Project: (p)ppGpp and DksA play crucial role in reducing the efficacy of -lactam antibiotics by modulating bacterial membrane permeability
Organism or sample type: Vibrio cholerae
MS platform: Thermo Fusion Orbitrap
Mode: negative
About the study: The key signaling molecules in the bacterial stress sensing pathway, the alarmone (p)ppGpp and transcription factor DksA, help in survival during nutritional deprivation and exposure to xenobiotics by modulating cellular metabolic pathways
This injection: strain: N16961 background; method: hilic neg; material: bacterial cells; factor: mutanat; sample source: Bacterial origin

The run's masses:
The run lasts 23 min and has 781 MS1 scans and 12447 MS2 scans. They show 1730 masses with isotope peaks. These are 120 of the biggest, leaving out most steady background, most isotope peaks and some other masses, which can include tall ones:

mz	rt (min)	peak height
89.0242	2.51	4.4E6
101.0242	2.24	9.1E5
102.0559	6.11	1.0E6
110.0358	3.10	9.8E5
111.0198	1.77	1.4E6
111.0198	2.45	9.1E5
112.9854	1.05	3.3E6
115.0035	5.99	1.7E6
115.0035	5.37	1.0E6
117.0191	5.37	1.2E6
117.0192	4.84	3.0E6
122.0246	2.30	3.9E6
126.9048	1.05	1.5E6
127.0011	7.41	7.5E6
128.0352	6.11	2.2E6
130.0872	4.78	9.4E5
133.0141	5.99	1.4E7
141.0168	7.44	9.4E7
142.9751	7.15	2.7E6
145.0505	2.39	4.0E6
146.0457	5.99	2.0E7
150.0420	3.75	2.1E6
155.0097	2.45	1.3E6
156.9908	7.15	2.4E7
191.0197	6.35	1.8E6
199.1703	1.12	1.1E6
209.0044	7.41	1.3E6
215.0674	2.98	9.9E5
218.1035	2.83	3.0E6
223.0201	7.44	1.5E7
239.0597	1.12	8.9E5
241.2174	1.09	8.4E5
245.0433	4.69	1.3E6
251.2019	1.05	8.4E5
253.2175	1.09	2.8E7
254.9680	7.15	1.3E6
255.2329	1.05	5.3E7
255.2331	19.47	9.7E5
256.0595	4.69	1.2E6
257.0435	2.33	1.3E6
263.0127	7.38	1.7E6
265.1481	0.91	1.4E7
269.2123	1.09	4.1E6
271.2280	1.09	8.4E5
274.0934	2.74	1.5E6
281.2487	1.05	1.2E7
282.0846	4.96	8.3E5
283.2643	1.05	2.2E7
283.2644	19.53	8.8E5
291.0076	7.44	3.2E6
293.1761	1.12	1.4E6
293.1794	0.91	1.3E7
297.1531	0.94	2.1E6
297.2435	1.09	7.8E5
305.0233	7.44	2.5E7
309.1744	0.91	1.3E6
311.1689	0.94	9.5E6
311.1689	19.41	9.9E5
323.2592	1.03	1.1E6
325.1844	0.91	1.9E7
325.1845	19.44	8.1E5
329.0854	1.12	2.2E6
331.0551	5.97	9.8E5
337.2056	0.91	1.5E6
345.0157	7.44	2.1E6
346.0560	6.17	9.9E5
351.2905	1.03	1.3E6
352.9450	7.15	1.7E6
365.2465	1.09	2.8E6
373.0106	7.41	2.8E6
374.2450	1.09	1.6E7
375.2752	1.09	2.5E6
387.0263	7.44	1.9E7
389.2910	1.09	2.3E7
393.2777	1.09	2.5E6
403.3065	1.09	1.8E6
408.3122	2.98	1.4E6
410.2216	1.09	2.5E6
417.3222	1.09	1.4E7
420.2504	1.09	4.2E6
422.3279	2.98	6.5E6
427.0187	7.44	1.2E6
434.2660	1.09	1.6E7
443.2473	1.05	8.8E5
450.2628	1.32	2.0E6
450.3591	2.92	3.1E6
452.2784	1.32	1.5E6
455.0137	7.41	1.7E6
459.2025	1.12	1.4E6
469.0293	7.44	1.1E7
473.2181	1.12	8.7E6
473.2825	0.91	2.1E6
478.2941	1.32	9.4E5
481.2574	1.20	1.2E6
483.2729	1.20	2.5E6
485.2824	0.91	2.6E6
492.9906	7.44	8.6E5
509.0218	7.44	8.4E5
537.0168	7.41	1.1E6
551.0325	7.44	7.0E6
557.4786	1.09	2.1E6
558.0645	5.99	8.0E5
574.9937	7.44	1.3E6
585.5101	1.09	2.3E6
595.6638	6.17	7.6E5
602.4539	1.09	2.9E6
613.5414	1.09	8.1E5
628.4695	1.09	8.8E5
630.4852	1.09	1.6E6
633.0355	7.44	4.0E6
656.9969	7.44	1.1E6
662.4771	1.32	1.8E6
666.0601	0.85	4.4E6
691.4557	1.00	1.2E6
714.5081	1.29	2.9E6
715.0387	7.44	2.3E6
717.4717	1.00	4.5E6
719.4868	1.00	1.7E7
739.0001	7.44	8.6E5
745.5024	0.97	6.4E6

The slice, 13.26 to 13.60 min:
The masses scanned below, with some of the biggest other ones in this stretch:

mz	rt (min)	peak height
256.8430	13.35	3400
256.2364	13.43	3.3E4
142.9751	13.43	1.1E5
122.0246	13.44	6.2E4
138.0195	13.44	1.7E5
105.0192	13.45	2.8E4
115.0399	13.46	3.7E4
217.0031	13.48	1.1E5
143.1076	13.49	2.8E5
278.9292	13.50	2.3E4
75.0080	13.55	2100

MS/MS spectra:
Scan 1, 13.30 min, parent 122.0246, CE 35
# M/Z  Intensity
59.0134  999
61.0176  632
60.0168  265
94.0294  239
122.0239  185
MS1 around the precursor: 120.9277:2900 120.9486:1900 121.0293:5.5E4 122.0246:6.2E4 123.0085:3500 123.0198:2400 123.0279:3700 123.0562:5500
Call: C6H4NO2-; most likely C6H5NO2 as [M-H]-. No structure assigned.

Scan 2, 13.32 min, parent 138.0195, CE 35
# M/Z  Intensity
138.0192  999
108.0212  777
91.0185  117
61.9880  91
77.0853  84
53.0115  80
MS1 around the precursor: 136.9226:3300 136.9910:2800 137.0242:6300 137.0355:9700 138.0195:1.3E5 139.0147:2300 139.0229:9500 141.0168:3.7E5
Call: Composition C6H4NO3-; not identified further.

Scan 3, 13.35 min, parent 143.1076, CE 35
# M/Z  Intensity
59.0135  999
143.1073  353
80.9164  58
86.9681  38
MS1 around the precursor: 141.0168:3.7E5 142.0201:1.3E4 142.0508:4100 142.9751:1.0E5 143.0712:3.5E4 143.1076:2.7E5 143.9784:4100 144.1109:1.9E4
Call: C8H15O2-; most likely C8H16O2 as [M-H]-. No structure assigned.
Ranked candidates for C8H16O2 [M-H]-: Hexyl acetate, CCCCCCOC(C)=O (0.25); not listed (0.75)
Peak formulas, by exact mass: 59.0135 C2H3O2- loss of C6H12; 143.1073 C8H15O2- precursor

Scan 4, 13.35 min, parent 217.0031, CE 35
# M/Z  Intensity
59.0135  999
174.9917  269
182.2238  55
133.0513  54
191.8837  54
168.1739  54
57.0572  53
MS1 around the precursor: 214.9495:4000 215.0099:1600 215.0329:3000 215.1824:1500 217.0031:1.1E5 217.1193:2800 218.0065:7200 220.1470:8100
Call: Neutral losses: C2H2O to 174.9917. No confident formula. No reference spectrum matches.

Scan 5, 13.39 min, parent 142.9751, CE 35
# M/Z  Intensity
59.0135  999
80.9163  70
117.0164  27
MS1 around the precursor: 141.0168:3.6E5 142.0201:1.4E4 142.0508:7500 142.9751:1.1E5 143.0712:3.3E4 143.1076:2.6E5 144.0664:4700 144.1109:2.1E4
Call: Best ion formula, uncertain: C2H4ClO5-. Another ion of the same compound would help confirm this. The spectrum may be mixed.

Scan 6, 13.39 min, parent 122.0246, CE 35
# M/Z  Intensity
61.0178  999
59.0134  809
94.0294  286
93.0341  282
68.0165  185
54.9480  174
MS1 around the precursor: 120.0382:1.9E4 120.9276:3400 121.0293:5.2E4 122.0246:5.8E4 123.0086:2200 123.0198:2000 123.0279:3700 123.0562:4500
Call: C6H4NO2-; most likely C6H5NO2 as [M-H]-. No structure assigned.

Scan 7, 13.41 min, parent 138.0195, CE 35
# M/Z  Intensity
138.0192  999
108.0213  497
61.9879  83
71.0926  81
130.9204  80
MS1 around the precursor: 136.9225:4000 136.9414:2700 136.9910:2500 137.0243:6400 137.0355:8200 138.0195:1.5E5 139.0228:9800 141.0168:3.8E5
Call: Composition C6H4NO3-; not identified further.

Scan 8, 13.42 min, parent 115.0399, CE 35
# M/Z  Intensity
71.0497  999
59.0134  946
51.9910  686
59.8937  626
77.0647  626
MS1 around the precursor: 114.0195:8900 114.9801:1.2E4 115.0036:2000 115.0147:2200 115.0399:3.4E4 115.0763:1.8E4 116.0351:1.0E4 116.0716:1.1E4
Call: Composition C5H7O3-; not identified further. This scan alone may not settle the call. The spectrum may be mixed.
Ranked candidates for C5H8O3 [M-H]-: 5-oxopentanoate, O=CCCCC(=O)O (0.23); 2-(1-hydroxycyclopropyl)acetic acid, O=C(O)CC1(O)CC1 (0.09); 3-Oxopentanoic acid, CCC(=O)CC(=O)O (0.07); alpha-Ketoisovaleric acid, CC(C)C(=O)C(=O)O (0.04); 5-hydroxypent-4-enoic acid, O=C(O)CCC=CO (in silico) (0.03); not listed (0.54)
Peak formulas, by exact mass: 59.0134 C2H3O2- loss of C3H4O; 71.0497 C4H7O- loss of CO2

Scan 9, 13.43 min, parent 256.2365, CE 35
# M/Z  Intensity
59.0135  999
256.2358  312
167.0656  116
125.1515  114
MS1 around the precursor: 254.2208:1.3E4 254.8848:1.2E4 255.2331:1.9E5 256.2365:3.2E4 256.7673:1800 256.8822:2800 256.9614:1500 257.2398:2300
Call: C16H31O2-; most likely C16H32O2 as [M-H]-. No structure assigned. Likely class: Fatty Acyls. What was isolated is the M+1 isotope of that ion.

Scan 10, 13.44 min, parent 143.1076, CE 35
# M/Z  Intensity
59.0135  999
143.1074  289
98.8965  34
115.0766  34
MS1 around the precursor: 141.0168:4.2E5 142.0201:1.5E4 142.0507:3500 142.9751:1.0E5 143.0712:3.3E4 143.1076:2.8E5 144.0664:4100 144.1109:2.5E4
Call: C8H15O2-; most likely C8H16O2 as [M-H]-. No structure assigned.
Ranked candidates for C8H16O2 [M-H]-: Hexyl acetate, CCCCCCOC(C)=O (0.25); not listed (0.75)
Peak formulas, by exact mass: 59.0135 C2H3O2- loss of C6H12; 143.1074 C8H15O2- precursor

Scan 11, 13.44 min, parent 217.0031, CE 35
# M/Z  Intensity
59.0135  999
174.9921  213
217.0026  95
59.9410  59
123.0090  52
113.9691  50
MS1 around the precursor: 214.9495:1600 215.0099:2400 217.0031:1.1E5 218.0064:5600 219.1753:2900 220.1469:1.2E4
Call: Neutral losses: C2H2O to 174.9921. Tentative formulas, best first: C4H11O6P2- 0.19. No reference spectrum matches.

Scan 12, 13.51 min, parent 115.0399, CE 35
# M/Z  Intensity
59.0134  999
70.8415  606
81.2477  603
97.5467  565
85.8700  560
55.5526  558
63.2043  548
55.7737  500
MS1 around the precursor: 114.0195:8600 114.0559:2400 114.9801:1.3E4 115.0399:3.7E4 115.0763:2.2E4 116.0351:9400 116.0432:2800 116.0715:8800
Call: Composition C5H7O3-; not identified further. This scan alone may not settle the call. Some main peaks are unassigned, so the spectrum may be mixed. The spectrum may be mixed.

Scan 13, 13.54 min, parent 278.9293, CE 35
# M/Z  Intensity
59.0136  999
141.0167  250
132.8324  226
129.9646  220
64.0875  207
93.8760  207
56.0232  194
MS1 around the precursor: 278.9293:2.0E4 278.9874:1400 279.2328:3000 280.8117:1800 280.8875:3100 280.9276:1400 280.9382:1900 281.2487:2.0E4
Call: Likely salt cluster ion: C4H6O8ClNaK-. This scan alone may not settle the call.

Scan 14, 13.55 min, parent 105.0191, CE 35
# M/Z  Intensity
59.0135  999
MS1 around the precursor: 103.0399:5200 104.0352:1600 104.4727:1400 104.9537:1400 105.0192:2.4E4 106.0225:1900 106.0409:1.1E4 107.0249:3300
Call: Composition C3H5O4-; not identified further. This scan alone may not settle the call.
Peak formulas, by exact mass: 59.0135 C2H3O2- loss of CH2O2

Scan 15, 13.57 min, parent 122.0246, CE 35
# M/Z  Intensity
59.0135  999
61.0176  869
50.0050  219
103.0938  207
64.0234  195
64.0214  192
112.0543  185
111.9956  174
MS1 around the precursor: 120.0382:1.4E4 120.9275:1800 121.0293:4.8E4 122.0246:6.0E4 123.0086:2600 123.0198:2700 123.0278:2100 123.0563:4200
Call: Composition C6H4NO2-; not identified further. This scan alone may not settle the call.

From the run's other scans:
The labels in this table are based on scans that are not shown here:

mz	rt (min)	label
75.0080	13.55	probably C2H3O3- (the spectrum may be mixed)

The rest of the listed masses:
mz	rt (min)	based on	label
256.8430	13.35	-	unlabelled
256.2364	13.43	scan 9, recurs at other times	perhaps an isotope peak of C16H31O2- (perhaps background, or a peak's tail)
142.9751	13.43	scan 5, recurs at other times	tentatively C2H4ClO5- (the spectrum may be mixed) (perhaps background, or a peak's tail)
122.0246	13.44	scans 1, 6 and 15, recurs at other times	probably C6H5NO2 [M-H]- (perhaps background, or a peak's tail)
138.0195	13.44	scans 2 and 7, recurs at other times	probably C6H4NO3- (perhaps background, or a peak's tail)
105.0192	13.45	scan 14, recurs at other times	probably C3H5O4- (perhaps background, or a peak's tail)
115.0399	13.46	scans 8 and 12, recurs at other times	probably C5H7O3- (the spectrum may be mixed) (perhaps background, or a peak's tail)
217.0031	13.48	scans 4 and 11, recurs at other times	unlabelled (perhaps background, or a peak's tail)
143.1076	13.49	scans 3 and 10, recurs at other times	probably C8H16O2 [M-H]- (perhaps background, or a peak's tail)
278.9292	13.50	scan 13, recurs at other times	probably a salt cluster ion (perhaps background, or a peak's tail)